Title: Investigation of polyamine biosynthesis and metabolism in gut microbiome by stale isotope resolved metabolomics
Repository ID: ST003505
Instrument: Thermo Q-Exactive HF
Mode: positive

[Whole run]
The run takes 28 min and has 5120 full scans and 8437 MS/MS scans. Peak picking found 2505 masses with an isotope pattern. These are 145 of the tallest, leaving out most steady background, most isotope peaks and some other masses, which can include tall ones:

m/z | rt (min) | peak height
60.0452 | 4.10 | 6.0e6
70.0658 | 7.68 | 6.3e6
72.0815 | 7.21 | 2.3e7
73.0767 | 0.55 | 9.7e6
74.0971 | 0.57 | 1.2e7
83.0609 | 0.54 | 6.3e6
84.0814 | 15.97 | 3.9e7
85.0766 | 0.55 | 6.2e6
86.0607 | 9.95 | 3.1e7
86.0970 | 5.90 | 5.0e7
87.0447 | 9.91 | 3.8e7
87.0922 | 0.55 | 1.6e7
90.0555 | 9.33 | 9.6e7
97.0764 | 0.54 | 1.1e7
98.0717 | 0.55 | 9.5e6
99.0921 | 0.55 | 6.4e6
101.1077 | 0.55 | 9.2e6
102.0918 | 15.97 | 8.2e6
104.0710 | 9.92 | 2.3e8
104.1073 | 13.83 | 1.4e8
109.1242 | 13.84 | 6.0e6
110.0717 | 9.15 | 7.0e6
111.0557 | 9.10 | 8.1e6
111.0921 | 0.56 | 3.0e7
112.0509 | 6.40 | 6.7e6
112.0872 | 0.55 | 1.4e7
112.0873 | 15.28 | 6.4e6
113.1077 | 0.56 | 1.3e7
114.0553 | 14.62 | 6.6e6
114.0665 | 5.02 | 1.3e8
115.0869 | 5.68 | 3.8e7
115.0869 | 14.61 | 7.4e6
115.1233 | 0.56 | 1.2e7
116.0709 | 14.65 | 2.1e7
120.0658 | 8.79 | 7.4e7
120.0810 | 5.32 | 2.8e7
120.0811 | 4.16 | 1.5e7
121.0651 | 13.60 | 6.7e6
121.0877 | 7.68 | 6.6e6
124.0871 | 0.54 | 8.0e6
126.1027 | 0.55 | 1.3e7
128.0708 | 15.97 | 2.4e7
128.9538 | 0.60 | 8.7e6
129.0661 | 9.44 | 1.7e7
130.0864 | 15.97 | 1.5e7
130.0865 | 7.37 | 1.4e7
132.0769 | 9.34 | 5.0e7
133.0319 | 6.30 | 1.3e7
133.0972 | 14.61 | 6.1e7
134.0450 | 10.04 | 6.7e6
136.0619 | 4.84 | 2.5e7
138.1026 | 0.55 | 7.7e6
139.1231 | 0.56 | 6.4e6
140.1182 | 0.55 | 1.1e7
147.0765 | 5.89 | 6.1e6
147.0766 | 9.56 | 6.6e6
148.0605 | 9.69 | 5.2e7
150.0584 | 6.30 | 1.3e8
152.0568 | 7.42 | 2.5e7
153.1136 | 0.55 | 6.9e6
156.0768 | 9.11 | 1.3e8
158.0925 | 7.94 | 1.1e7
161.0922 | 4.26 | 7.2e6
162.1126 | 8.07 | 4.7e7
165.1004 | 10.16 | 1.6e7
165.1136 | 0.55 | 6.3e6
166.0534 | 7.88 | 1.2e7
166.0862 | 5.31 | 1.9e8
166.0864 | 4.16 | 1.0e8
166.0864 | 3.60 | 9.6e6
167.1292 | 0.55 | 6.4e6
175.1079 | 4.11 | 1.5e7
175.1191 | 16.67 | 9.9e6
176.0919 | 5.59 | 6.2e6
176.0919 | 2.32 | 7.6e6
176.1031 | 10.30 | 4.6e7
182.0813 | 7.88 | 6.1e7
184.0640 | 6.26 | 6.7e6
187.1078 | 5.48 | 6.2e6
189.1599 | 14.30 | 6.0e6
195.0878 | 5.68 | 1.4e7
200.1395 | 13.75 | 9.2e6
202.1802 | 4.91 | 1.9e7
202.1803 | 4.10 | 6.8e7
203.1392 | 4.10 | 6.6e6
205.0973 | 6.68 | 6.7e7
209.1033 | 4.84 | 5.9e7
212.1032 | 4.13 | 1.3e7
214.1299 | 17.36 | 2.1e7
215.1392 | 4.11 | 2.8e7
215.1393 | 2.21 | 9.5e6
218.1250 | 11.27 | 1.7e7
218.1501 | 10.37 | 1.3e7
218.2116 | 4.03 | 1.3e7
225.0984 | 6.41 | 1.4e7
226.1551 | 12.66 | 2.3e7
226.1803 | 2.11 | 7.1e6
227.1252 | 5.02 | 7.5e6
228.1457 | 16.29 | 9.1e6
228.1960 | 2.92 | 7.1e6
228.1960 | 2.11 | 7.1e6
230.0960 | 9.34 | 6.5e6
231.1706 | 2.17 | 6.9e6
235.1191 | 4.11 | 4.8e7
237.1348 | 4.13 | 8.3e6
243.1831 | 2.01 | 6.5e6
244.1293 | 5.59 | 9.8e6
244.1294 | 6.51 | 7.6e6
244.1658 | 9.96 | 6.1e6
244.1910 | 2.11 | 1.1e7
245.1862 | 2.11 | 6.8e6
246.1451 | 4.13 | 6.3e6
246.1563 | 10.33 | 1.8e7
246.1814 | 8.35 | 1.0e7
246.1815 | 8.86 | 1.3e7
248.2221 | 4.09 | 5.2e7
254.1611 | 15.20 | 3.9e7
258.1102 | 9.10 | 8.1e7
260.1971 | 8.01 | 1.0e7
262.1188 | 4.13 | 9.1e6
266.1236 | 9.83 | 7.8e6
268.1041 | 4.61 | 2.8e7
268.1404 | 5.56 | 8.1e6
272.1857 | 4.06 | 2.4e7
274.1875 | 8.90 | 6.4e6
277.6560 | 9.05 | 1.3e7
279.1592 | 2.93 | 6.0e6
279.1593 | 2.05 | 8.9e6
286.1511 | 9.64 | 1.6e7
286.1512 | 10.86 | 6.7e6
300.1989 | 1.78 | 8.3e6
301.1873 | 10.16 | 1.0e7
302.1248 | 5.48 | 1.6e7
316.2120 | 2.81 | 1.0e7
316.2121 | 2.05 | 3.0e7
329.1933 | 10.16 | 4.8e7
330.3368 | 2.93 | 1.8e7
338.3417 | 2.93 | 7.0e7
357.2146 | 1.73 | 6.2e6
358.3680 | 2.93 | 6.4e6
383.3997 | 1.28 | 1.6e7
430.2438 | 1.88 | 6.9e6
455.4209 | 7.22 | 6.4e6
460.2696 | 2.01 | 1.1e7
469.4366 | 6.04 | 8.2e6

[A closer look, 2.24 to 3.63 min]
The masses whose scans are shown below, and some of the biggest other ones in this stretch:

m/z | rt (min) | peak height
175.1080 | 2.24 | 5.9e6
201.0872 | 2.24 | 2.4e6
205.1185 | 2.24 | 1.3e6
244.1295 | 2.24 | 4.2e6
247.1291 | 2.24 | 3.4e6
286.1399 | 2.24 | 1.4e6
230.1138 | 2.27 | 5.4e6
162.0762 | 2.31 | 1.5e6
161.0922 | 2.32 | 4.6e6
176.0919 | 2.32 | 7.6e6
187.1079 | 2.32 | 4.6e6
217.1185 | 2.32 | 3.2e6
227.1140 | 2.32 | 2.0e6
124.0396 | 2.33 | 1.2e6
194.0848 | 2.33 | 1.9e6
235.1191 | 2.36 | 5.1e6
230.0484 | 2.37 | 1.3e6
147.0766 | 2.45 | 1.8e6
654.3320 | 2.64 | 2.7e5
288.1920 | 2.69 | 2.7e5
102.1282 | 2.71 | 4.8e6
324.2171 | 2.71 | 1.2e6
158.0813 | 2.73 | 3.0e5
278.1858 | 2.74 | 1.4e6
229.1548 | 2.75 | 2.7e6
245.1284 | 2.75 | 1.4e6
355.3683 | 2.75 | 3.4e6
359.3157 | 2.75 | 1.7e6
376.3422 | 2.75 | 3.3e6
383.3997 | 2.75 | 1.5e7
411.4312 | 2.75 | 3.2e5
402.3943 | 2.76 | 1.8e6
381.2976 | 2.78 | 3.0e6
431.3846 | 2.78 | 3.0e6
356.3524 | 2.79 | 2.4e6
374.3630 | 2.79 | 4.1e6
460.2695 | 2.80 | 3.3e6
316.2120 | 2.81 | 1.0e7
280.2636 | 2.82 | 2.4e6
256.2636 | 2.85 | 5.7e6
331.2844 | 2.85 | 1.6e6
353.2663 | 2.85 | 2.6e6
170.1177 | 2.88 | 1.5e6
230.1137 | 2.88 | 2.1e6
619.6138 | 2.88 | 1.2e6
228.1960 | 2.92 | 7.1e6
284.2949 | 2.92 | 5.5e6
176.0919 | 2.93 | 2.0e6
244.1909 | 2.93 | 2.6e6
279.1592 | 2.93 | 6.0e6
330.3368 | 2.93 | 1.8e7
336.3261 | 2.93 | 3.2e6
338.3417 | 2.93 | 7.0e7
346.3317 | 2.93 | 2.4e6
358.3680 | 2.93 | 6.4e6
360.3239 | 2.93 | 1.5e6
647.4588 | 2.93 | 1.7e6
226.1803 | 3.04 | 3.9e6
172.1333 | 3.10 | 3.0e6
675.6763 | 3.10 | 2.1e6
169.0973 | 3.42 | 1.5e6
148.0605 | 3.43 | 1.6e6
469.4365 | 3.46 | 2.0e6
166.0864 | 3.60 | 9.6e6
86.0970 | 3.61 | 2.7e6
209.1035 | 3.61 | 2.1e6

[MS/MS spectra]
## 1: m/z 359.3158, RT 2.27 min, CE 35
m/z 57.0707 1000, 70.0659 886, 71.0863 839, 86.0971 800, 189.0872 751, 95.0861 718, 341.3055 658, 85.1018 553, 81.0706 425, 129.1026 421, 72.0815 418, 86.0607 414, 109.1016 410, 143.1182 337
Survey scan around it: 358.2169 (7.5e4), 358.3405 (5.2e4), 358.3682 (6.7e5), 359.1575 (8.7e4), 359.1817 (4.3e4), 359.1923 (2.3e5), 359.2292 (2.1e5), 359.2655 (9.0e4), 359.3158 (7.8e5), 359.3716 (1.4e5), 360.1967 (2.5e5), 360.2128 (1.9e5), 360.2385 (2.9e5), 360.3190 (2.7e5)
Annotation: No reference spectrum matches. Formula: undetermined. Precursor loses H2O to 341.3055. By mass alone: 143.1182 C7H15N2O+, 129.1026 C6H13N2O+, 109.1016 C8H13+, 95.0861 C7H11+, 86.0971 C5H12N+, 86.0607 C4H8NO+, 85.1018 C6H13+, 81.0706 C6H9+, 72.0815 C4H10N+, 71.0863 C5H11+, 70.0659 C4H8N+. Possible markers: 86.0971 (leucine or isoleucine immonium), 70.0659 (proline immonium). The spectrum may be mixed.

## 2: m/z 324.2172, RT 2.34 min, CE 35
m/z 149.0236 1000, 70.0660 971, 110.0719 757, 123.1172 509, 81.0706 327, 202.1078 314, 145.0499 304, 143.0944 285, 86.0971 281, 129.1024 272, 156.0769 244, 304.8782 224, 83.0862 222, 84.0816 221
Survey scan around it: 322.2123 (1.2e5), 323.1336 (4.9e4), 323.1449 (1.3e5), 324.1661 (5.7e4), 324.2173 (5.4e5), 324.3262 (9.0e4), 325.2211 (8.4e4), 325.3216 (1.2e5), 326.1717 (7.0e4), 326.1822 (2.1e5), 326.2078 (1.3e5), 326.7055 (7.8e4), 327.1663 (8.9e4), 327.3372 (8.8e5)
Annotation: Ion formula probably C18H30NO4+. Estimated probability 0.83.
Annotated peaks:
  202.1078 = C9H16NO4+
  149.0236 = C8H5O3+
  145.0499 = C6H9O4+
  123.1172 = C9H15+
  86.0971 = C5H12N+
  84.0816 = C5H10N+
  83.0862 = C6H11+
  81.0706 = C6H9+
  70.0660 = C4H8N+

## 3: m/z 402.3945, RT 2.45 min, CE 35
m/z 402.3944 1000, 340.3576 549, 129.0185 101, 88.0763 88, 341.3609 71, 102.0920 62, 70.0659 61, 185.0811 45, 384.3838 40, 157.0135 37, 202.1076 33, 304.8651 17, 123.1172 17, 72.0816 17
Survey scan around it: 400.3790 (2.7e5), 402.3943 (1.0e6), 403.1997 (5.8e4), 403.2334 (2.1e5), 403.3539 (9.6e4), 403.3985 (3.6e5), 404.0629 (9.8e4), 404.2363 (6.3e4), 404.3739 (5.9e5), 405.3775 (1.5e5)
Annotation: C24H52NO3+; most likely C24H51NO3 as [M+H]+. No structure assigned. Estimated probability 0.82.
Annotated peaks:
  402.3944 = C24H52NO3+ (precursor)
  340.3576 = C22H46NO+ (loss of C2H6O2)
  102.0920 = C5H12NO+
  88.0763 = C4H10NO+
  70.0659 = C4H8N+
Structure candidates for C24H51NO3 [M+H]+, most likely first:
  0.29 2-[2-(2-hydroxyethoxy)ethyl-octadecylamino]ethanol, CCCCCCCCCCCCCCCCCCN(CCO)CCOCCO
  0.71 none of these

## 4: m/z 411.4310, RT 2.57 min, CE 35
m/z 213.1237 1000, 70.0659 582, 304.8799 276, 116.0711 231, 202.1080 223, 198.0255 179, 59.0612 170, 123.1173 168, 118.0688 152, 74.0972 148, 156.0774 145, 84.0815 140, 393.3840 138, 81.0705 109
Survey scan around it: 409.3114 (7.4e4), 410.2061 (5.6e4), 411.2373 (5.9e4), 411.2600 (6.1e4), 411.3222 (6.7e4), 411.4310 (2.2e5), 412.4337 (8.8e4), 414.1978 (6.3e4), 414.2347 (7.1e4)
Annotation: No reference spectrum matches. Formula: undetermined. By mass alone: 156.0774 C6H10N3O2+, 123.1173 C9H15+, 116.0711 C5H10NO2+, 84.0815 C5H10N+, 81.0705 C6H9+, 74.0972 C4H12N+, 70.0659 C4H8N+. Possible markers: 70.0659 (proline immonium).

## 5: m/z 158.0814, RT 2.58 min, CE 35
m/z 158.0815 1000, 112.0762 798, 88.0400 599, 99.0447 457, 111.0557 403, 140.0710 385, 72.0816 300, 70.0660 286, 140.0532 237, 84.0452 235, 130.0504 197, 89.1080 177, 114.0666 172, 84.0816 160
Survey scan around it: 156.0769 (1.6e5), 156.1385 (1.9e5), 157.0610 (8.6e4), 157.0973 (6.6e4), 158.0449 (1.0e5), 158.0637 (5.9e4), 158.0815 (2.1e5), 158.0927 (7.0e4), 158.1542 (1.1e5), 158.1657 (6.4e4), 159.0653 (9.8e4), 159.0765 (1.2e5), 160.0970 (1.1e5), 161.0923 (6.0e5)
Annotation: C7H12NO3+; most likely C7H11NO3 as [M+H]+. No structure assigned. Estimated probability 0.81. The spectrum may be mixed.
Annotated peaks:
  158.0815 = C7H12NO3+ (precursor)
  140.0710 = C7H10NO2+ (loss of H2O)
  130.0504 = C5H8NO3+ (loss of C2H4)
  112.0762 = C6H10NO+ (loss of CH2O2)
  99.0447 = C5H7O2+ (loss of C2H5NO)
  88.0400 = C3H6NO2+ (loss of C4H6O)
  84.0816 = C5H10N+ (loss of C2H2O3)
  84.0452 = C4H6NO+ (loss of C3H6O2)
  72.0816 = C4H10N+ (loss of C3H2O3)
  70.0660 = C4H8N+ (loss of C3H4O3)

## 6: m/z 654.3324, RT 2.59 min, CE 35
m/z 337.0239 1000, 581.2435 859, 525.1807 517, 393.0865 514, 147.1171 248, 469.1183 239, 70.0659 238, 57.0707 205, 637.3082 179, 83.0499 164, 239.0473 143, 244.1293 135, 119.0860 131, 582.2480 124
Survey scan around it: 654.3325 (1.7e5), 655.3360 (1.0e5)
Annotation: Ion formula probably C33H54NO8P2+. Estimated probability 0.85.
Annotated peaks:
  637.3082 = C33H51O8P2+ (loss of NH3)
  581.2435 = C29H43O8P2+ (loss of C4H11N)
  525.1807 = C25H35O8P2+
  469.1183 = C21H27O8P2+
  393.0865 = C15H23O8P2+
  337.0239 = C11H15O8P2+
  239.0473 = C11H12O4P+
  147.1171 = C11H15+
  119.0860 = C9H11+
  83.0499 = C5H7O+
  57.0707 = C4H9+

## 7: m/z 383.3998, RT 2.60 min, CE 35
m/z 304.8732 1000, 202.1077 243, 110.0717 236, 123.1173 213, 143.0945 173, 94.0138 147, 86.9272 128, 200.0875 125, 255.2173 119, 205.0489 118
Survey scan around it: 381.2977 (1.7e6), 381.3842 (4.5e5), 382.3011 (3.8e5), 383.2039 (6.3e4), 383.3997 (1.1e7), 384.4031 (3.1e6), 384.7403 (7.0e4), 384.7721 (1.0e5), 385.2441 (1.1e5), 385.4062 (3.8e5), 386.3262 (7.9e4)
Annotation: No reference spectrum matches. Formula: undetermined. By mass alone: 123.1173 C9H15+, 110.0717 C5H8N3+. Possible markers: 110.0717 (histidine immonium).

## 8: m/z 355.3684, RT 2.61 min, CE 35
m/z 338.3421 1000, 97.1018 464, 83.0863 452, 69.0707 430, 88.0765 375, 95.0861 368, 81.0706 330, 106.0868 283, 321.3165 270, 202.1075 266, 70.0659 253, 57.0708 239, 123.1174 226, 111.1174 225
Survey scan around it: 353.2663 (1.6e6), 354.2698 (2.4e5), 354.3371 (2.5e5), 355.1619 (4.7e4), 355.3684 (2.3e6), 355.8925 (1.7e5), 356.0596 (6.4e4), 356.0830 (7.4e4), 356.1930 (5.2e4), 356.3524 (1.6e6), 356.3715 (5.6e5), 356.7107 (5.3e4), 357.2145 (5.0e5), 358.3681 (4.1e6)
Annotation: Tentatively the lipid FA 22:1 amide (C22H43NO, [M+NH4]+). Estimated probability 0.82.
Annotated peaks:
  338.3421 = C22H44NO+ (loss of NH3)
  123.1174 = C9H15+
  111.1174 = C8H15+
  97.1018 = C7H13+
  95.0861 = C7H11+
  88.0765 = C4H10NO+
  83.0863 = C6H11+
  81.0706 = C6H9+
  70.0659 = C4H8N+
  69.0707 = C5H9+
  57.0708 = C4H9+

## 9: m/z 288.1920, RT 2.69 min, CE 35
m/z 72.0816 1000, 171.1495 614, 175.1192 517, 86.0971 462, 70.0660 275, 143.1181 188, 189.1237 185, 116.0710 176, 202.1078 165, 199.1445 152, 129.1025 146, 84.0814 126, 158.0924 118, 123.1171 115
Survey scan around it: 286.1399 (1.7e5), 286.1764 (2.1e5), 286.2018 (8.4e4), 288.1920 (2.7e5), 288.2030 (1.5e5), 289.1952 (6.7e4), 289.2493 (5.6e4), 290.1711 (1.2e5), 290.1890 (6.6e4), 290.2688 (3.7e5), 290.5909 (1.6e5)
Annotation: Ion formula probably C13H26N3O4+. Estimated probability 0.58.
Annotated peaks:
  202.1078 = C9H16NO4+ (loss of C4H10N2)
  199.1445 = C10H19N2O2+ (loss of C3H7NO2)
  189.1237 = C8H17N2O3+ (loss of C5H9NO)
  171.1495 = C9H19N2O+
  158.0924 = C6H12N3O2+
  143.1181 = C7H15N2O+
  129.1025 = C6H13N2O+
  123.1171 = C9H15+
  116.0710 = C5H10NO2+
  86.0971 = C5H12N+
  84.0814 = C5H10N+
  72.0816 = C4H10N+
  70.0660 = C4H8N+
Structure candidates for C13H25N3O4 [M+H]+, most likely first:
  0.04 Val-Ala-Val, CC(NC(=O)C(N)C(C)C)C(=O)NC(C(=O)O)C(C)C
  0.03 CCCC(NC(=O)C(C)NC(=O)C(N)C(C)C)C(=O)O (in silico)
  0.03 Val-Val-Ala, CC(NC(=O)C(NC(=O)C(N)C(C)C)C(C)C)C(=O)O
  0.90 none of these

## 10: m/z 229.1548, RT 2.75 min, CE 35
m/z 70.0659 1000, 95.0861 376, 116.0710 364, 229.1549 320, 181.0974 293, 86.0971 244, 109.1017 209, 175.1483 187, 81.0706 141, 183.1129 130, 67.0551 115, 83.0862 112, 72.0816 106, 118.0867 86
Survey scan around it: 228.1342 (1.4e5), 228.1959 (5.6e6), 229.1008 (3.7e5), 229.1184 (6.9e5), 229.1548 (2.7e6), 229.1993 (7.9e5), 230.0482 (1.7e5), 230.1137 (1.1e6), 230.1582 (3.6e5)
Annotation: C11H21N2O3+; most likely C11H20N2O3 as [M+H]+. No structure assigned. Estimated probability 0.98. Class: Carboxylic acids and derivatives.
Annotated peaks:
  229.1549 = C11H21N2O3+ (precursor)
  183.1129 = C9H15N2O2+ (loss of C2H6O)
  181.0974 = C9H13N2O2+
  118.0867 = C5H12NO2+
  116.0710 = C5H10NO2+
  109.1017 = C8H13+
  95.0861 = C7H11+
  86.0971 = C5H12N+
  83.0862 = C6H11+
  81.0706 = C6H9+
  72.0816 = C4H10N+
  70.0659 = C4H8N+
  67.0551 = C5H7+

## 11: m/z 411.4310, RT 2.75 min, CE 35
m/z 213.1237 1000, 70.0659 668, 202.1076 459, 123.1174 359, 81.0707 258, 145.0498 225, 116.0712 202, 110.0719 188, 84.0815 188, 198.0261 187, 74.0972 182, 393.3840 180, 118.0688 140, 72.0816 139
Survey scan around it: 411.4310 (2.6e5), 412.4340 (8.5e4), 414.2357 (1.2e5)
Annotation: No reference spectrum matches. Formula: undetermined. By mass alone: 123.1174 C9H15+, 116.0712 C5H10NO2+, 110.0719 C5H8N3+, 84.0815 C5H10N+, 81.0707 C6H9+, 74.0972 C4H12N+, 70.0659 C4H8N+. Possible markers: 110.0719 (histidine immonium), 84.0815 (lysine or pipecolate immonium), 70.0659 (proline immonium).

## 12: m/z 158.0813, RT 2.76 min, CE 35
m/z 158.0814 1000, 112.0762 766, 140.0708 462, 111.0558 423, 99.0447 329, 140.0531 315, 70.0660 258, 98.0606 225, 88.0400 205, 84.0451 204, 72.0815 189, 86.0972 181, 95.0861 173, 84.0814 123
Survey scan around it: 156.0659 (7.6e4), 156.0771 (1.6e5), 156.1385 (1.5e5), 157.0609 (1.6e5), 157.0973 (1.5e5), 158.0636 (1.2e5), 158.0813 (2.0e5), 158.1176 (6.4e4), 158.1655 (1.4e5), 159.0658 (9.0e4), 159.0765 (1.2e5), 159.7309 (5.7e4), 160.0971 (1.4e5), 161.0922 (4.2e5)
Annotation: C7H12NO3+; most likely C7H11NO3 as [M+H]+. No structure assigned. Estimated probability 0.91. Class: Carboxylic acids and derivatives.
Annotated peaks:
  158.0814 = C7H12NO3+ (precursor)
  140.0708 = C7H10NO2+ (loss of H2O)
  112.0762 = C6H10NO+ (loss of CH2O2)
  99.0447 = C5H7O2+ (loss of C2H5NO)
  98.0606 = C5H8NO+ (loss of C2H4O2)
  88.0400 = C3H6NO2+ (loss of C4H6O)
  86.0972 = C5H12N+ (loss of C2O3)
  84.0814 = C5H10N+ (loss of C2H2O3)
  84.0451 = C4H6NO+ (loss of C3H6O2)
  72.0815 = C4H10N+ (loss of C3H2O3)
  70.0660 = C4H8N+ (loss of C3H4O3)
Structure candidates for C7H11NO3 [M+H]+, most likely first:
  0.07 Paramethadione, CCC1(C)OC(=O)N(C)C1=O
  0.04 N-acetylproline, CC(=O)N1CCCC1C(=O)O
  0.89 none of these

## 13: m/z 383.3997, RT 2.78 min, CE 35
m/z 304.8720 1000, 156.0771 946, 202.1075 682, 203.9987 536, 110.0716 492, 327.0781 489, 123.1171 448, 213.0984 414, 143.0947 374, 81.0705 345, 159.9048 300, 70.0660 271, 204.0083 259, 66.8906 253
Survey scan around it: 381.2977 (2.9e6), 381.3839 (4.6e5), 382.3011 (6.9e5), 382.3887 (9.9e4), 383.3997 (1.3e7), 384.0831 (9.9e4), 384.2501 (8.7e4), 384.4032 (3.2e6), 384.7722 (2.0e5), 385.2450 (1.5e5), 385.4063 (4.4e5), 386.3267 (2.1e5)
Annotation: Ion formula probably C24H51N2O+. This ion alone may not settle the call. Much of the strong signal is not assigned to this ion.

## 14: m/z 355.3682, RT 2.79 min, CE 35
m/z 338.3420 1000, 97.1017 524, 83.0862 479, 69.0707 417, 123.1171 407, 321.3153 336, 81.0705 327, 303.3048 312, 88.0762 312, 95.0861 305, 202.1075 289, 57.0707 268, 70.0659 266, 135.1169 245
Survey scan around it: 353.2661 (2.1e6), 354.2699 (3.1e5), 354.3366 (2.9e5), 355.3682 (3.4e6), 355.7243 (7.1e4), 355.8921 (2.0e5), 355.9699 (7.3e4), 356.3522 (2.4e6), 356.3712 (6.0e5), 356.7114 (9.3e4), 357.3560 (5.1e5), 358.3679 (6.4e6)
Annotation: C22H47N2O+; most likely C22H43NO as [M+NH4]+. No structure assigned. Estimated probability 0.81.
Annotated peaks:
  338.3420 = C22H44NO+ (loss of NH3)
  135.1169 = C10H15+
  123.1171 = C9H15+
  97.1017 = C7H13+
  95.0861 = C7H11+
  88.0762 = C4H10NO+
  83.0862 = C6H11+
  81.0705 = C6H9+
  70.0659 = C4H8N+
  69.0707 = C5H9+
  57.0707 = C4H9+

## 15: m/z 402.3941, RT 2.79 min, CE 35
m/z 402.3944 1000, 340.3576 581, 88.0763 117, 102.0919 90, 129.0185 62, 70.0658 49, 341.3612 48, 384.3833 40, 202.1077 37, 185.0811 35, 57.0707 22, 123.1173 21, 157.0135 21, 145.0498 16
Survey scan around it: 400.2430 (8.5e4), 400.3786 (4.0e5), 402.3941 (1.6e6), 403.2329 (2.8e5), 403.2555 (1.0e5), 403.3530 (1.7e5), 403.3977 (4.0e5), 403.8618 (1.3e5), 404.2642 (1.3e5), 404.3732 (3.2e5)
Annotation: C24H52NO3+; most likely C24H51NO3 as [M+H]+. No structure assigned. Estimated probability 0.82.
Annotated peaks:
  402.3944 = C24H52NO3+ (precursor)
  340.3576 = C22H46NO+ (loss of C2H6O2)
  102.0919 = C5H12NO+
  88.0763 = C4H10NO+
  70.0658 = C4H8N+
Structure candidates for C24H51NO3 [M+H]+, most likely first:
  0.29 2-[2-(2-hydroxyethoxy)ethyl-octadecylamino]ethanol, CCCCCCCCCCCCCCCCCCN(CCO)CCOCCO
  0.71 none of these

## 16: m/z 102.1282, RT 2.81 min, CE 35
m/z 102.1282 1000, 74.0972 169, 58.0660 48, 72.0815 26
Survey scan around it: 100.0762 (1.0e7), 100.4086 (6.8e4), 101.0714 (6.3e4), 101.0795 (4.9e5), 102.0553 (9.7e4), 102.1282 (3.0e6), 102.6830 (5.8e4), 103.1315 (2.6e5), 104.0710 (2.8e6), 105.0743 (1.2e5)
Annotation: Tentatively Triethylamine, CCN(CC)CC (C6H15N, [M+H]+). Estimated probability 0.55. Class: Organonitrogen compounds.
Annotated peaks:
  102.1282 = C6H16N+ (precursor)
  74.0972 = C4H12N+ (loss of C2H4)
  72.0815 = C4H10N+ (loss of C2H6)
  58.0660 = C3H8N+ (loss of C3H8)
Structure candidates for C6H15N [M+H]+, most likely first:
  0.55 Triethylamine, CCN(CC)CC
  0.45 none of these

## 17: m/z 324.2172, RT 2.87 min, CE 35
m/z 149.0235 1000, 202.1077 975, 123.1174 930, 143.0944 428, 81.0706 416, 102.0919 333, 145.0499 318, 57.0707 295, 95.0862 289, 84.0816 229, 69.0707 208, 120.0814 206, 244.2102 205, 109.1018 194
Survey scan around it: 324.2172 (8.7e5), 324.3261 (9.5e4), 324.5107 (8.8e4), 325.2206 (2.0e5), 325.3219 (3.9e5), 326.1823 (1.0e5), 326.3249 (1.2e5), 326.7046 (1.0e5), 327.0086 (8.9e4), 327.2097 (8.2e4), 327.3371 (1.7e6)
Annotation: Composition C18H30NO4+; not identified further. Estimated probability 0.96.
Annotated peaks:
  202.1077 = C9H16NO4+
  149.0235 = C8H5O3+
  145.0499 = C6H9O4+
  123.1174 = C9H15+
  120.0814 = C8H10N+
  109.1018 = C8H13+
  102.0919 = C5H12NO+
  95.0862 = C7H11+
  84.0816 = C5H10N+
  81.0706 = C6H9+
  69.0707 = C5H9+
  57.0707 = C4H9+

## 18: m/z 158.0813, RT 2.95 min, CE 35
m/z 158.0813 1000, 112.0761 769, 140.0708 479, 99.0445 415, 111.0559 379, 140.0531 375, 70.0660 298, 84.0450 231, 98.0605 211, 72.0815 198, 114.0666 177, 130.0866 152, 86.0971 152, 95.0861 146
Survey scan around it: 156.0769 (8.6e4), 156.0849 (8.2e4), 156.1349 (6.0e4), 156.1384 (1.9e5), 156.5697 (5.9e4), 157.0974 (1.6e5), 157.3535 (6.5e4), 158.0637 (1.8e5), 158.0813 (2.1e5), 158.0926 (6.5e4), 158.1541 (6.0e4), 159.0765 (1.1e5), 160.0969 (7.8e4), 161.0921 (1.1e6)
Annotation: C7H12NO3+; most likely C7H11NO3 as [M+H]+. No structure assigned. Estimated probability 0.85. The spectrum may be mixed.
Annotated peaks:
  158.0813 = C7H12NO3+ (precursor)
  140.0708 = C7H10NO2+ (loss of H2O)
  130.0866 = C6H12NO2+ (loss of CO)
  112.0761 = C6H10NO+ (loss of CH2O2)
  99.0445 = C5H7O2+ (loss of C2H5NO)
  98.0605 = C5H8NO+ (loss of C2H4O2)
  86.0971 = C5H12N+ (loss of C2O3)
  84.0450 = C4H6NO+ (loss of C3H6O2)
  72.0815 = C4H10N+ (loss of C3H2O3)
  70.0660 = C4H8N+ (loss of C3H4O3)
Structure candidates for C7H11NO3 [M+H]+, most likely first:
  0.16 N-acetylproline, CC(=O)N1CCCC1C(=O)O
  0.03 N-(3,4-dioxopentan-2-yl)acetamide, CC(=O)NC(C)C(=O)C(C)=O
  0.81 none of these

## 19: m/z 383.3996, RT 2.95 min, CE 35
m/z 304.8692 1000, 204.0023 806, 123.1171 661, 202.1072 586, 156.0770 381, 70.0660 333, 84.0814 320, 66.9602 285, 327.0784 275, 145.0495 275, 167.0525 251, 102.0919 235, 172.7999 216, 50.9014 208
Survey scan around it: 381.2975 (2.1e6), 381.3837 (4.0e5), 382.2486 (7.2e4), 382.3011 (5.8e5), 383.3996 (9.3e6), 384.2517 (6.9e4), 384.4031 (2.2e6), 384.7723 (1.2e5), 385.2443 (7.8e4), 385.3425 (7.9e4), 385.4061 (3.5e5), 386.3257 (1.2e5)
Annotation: Ion formula probably C24H51N2O+. This ion alone may not settle the call. Much of the strong signal is not assigned to this ion.

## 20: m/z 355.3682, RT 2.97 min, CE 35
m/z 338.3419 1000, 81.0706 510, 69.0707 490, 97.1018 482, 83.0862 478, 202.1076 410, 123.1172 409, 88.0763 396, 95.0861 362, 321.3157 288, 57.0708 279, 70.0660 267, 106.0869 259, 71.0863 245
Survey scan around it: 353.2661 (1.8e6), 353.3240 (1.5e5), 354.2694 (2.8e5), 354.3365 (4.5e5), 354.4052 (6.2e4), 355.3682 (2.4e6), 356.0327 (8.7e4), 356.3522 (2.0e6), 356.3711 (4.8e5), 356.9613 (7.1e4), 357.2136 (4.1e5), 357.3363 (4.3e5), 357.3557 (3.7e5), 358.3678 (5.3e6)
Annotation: Ion formula probably C22H47N2O+. Estimated probability 0.85.
Annotated peaks:
  338.3419 = C22H44NO+ (loss of NH3)
  123.1172 = C9H15+
  97.1018 = C7H13+
  95.0861 = C7H11+
  88.0763 = C4H10NO+
  83.0862 = C6H11+
  81.0706 = C6H9+
  71.0863 = C5H11+
  70.0660 = C4H8N+
  69.0707 = C5H9+
  57.0708 = C4H9+

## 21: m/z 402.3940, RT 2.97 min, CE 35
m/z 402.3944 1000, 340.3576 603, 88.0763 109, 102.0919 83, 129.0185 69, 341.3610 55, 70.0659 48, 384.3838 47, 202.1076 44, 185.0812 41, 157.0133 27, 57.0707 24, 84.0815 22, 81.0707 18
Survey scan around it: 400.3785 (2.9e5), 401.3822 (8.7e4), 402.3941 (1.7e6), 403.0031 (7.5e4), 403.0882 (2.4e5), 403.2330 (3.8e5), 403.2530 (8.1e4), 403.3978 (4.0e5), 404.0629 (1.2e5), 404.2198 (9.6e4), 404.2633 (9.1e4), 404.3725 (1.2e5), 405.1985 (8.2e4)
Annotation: C24H52NO3+; most likely C24H51NO3 as [M+H]+. No structure assigned. Estimated probability 0.83.
Annotated peaks:
  402.3944 = C24H52NO3+ (precursor)
  340.3576 = C22H46NO+ (loss of C2H6O2)
  102.0919 = C5H12NO+
  88.0763 = C4H10NO+
  70.0659 = C4H8N+
Structure candidates for C24H51NO3 [M+H]+, most likely first:
  0.29 2-[2-(2-hydroxyethoxy)ethyl-octadecylamino]ethanol, CCCCCCCCCCCCCCCCCCN(CCO)CCOCCO
  0.71 none of these

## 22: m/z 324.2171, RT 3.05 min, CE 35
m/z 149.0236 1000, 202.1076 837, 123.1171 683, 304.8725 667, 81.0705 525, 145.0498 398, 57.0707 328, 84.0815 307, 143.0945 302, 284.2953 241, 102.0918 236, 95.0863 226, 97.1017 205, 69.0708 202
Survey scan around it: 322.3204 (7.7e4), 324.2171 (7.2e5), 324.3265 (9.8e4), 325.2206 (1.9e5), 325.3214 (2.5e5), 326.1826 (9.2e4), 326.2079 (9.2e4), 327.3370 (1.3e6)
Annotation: Composition C18H30NO4+; not identified further. Estimated probability 0.96.
Annotated peaks:
  202.1076 = C9H16NO4+
  149.0236 = C8H5O3+
  145.0498 = C6H9O4+
  123.1171 = C9H15+
  102.0918 = C5H12NO+
  97.1017 = C7H13+
  95.0863 = C7H11+
  84.0815 = C5H10N+
  81.0705 = C6H9+
  69.0708 = C5H9+
  57.0707 = C4H9+

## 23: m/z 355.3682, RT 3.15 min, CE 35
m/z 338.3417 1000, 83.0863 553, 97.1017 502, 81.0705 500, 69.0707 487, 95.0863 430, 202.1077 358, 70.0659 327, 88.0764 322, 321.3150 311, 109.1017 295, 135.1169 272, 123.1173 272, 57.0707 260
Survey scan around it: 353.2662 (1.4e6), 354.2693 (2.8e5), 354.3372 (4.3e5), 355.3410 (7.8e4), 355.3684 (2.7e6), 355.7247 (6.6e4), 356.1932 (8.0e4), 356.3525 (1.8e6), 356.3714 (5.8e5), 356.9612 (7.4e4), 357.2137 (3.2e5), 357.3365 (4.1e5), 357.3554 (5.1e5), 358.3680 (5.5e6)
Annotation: Composition C22H47N2O+; not identified further. Estimated probability 0.99.
Annotated peaks:
  135.1169 = C10H15+
  123.1173 = C9H15+
  109.1017 = C8H13+
  97.1017 = C7H13+
  95.0863 = C7H11+
  88.0764 = C4H10NO+
  83.0863 = C6H11+
  81.0705 = C6H9+
  70.0659 = C4H8N+
  69.0707 = C5H9+
  57.0707 = C4H9+

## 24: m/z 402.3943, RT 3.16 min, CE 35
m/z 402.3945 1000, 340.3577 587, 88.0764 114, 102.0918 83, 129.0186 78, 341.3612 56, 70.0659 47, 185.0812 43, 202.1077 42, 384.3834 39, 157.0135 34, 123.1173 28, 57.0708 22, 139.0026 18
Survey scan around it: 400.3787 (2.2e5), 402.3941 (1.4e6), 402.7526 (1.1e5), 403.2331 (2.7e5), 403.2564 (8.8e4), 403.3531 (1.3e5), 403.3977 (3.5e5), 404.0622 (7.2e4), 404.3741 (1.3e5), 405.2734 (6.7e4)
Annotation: C24H52NO3+; most likely C24H51NO3 as [M+H]+. No structure assigned. Estimated probability 0.83.
Annotated peaks:
  402.3945 = C24H52NO3+ (precursor)
  340.3577 = C22H46NO+ (loss of C2H6O2)
  123.1173 = C9H15+
  102.0918 = C5H12NO+
  88.0764 = C4H10NO+
  70.0659 = C4H8N+
Structure candidates for C24H51NO3 [M+H]+, most likely first:
  0.29 2-[2-(2-hydroxyethoxy)ethyl-octadecylamino]ethanol, CCCCCCCCCCCCCCCCCCN(CCO)CCOCCO
  0.71 none of these

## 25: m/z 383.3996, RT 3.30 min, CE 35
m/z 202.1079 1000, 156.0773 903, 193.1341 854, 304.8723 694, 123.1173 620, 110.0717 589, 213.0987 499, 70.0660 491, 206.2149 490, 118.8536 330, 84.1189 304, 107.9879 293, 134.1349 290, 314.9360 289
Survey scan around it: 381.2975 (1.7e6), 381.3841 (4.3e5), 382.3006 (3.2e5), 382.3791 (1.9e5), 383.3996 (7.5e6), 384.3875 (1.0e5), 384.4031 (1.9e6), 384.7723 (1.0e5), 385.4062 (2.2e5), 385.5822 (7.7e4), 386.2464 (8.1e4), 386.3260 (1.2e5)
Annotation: Ion formula probably C24H51N2O+. This ion alone may not settle the call. Much of the strong signal is not assigned to this ion.

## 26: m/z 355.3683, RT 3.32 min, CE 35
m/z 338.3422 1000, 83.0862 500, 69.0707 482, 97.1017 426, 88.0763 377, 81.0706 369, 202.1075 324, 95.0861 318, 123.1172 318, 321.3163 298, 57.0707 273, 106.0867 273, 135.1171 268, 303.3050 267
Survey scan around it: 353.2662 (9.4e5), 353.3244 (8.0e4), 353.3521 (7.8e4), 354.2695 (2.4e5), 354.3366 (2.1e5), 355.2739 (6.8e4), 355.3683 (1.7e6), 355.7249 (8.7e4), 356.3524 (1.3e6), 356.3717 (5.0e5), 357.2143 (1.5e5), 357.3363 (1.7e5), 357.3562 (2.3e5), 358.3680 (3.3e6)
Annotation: Tentatively the lipid FA 22:1 amide (C22H43NO, [M+NH4]+). Estimated probability 0.82.
Annotated peaks:
  338.3422 = C22H44NO+ (loss of NH3)
  135.1171 = C10H15+
  123.1172 = C9H15+
  97.1017 = C7H13+
  95.0861 = C7H11+
  88.0763 = C4H10NO+
  83.0862 = C6H11+
  81.0706 = C6H9+
  69.0707 = C5H9+
  57.0707 = C4H9+

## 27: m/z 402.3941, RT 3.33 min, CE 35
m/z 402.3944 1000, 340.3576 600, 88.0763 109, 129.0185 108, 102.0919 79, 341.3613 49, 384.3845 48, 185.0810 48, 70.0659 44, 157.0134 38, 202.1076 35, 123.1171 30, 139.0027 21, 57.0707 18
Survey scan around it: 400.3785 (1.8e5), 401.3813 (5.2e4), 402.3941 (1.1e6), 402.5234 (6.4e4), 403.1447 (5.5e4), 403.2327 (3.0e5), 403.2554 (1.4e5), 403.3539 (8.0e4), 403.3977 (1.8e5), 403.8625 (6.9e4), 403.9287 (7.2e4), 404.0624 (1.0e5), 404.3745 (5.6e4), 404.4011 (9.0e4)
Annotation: [M+H]+ of C24H51NO3; a weak lead is 2-[2-(2-hydroxyethoxy)ethyl-octadecylamino]ethanol, CCCCCCCCCCCCCCCCCCN(CCO)CCOCCO or something close to it. Estimated probability 0.51. Class: Organonitrogen compounds.
Annotated peaks:
  402.3944 = C24H52NO3+ (precursor)
  384.3845 = C24H50NO2+ (loss of H2O)
  340.3576 = C22H46NO+ (loss of C2H6O2)
  123.1171 = C9H15+
  102.0919 = C5H12NO+
  88.0763 = C4H10NO+
  70.0659 = C4H8N+
Structure candidates for C24H51NO3 [M+H]+, most likely first:
  0.36 2-[2-(2-hydroxyethoxy)ethyl-octadecylamino]ethanol, CCCCCCCCCCCCCCCCCCN(CCO)CCOCCO
  0.64 none of these

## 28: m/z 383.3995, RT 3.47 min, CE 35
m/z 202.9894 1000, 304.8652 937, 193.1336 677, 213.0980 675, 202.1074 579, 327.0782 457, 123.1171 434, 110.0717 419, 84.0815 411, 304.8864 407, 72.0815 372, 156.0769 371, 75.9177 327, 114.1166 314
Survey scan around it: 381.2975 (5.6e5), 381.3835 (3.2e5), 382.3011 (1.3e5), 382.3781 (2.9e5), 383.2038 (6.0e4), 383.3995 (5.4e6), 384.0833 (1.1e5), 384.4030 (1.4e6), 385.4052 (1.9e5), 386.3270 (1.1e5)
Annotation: Ion formula probably C24H51N2O+. This ion alone may not settle the call. Much of the strong signal is not assigned to this ion.

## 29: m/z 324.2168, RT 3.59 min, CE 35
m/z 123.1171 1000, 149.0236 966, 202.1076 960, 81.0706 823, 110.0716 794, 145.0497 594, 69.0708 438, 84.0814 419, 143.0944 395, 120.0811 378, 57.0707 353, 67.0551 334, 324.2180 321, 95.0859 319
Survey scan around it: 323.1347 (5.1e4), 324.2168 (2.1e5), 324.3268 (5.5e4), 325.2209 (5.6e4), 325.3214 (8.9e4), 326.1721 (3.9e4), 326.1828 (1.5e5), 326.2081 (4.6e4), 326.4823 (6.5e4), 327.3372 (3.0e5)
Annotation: Composition C18H30NO4+; not identified further. Estimated probability 0.96.
Annotated peaks:
  324.2180 = C18H30NO4+ (precursor)
  202.1076 = C9H16NO4+
  149.0236 = C8H5O3+
  145.0497 = C6H9O4+
  123.1171 = C9H15+
  120.0811 = C8H10N+
  95.0859 = C7H11+
  84.0814 = C5H10N+
  81.0706 = C6H9+
  69.0708 = C5H9+
  67.0551 = C5H7+
  57.0707 = C4H9+

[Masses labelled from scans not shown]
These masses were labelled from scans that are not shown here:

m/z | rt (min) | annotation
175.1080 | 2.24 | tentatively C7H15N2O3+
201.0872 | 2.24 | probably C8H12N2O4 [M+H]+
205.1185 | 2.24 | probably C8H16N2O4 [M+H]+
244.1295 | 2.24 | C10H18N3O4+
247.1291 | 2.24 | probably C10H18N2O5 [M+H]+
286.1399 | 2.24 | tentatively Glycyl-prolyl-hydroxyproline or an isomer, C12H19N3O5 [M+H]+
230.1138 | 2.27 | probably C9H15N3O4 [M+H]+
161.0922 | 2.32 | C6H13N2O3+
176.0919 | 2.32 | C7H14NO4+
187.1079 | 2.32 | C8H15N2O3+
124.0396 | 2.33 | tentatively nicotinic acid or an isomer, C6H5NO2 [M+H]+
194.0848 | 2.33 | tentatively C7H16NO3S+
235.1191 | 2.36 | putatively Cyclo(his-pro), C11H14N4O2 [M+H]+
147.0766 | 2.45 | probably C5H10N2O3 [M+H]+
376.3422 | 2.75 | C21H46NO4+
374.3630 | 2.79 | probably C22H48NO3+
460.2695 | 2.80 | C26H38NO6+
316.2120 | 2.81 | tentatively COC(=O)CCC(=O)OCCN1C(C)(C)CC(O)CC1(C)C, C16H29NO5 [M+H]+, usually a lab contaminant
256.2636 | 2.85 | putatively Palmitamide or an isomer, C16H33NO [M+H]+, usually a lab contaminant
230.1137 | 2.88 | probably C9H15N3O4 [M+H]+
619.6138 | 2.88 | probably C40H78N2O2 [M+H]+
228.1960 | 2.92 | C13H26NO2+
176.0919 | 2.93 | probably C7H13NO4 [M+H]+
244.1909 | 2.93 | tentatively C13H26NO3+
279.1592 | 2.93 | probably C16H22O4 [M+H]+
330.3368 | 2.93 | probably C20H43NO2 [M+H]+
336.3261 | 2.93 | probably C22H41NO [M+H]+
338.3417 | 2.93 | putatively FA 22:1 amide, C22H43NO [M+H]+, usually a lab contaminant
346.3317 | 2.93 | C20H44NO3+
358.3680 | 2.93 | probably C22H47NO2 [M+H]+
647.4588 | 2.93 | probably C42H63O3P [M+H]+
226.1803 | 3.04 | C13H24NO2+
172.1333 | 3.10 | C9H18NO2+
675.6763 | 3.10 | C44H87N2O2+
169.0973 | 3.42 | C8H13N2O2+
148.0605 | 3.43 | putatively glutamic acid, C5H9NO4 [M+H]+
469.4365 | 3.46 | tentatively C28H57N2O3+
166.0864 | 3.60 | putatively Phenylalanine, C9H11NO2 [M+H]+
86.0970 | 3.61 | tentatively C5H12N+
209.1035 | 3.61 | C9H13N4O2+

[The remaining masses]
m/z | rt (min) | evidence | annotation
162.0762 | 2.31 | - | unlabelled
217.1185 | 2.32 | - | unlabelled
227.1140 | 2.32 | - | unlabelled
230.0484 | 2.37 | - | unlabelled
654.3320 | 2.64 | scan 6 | tentatively C33H54NO8P2+
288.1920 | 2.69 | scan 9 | tentatively C13H26N3O4+
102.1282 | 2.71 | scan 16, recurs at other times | tentatively Triethylamine, C6H15N [M+H]+, usually a lab contaminant (perhaps background, or a peak's tail)
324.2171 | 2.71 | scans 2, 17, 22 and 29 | tentatively C18H30NO4+
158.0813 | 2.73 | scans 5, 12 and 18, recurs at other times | probably C7H11NO3 [M+H]+ (the spectrum may be mixed) (perhaps background, or a peak's tail)
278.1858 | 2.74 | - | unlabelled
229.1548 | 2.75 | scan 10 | probably C11H20N2O3 [M+H]+
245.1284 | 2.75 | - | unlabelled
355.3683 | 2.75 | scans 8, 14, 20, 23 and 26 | tentatively FA 22:1 amide, C22H43NO [M+NH4]+, usually a lab contaminant
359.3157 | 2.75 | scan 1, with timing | probably [M+H]+ of the molecule that gives 376.3422 (C21H42O4)
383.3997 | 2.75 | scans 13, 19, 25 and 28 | tentatively C24H51N2O+ (the spectrum may be mixed)
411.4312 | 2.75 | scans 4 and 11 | unlabelled
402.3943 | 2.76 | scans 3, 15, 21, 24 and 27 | tentatively 2-[2-(2-hydroxyethoxy)ethyl-octadecylamino]ethanol or an isomer, C24H51NO3 [M+H]+, usually a lab contaminant
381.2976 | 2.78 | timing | probably [M+Na]+ of the molecule that gives 376.3422 (C21H42O4)
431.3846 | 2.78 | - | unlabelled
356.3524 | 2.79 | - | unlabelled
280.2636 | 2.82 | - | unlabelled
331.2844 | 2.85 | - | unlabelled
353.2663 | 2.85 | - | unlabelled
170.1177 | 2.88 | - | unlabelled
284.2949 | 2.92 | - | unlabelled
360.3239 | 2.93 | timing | probably [M+Na]+ of the molecule that gives 338.3417 (putatively FA 22:1 amide), usually a lab contaminant

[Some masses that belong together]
- At 2.75 min, 3 masses probably come from one molecule, C21H42O4: 376.3422 [M+NH4]+, 359.3157 [M+H]+ and 381.2976 [M+Na]+.
- At 2.93 min, 2 masses probably come from one molecule, putatively FA 22:1 amide (C22H43NO), usually a lab contaminant: 338.3417 [M+H]+ and 360.3239 [M+Na]+.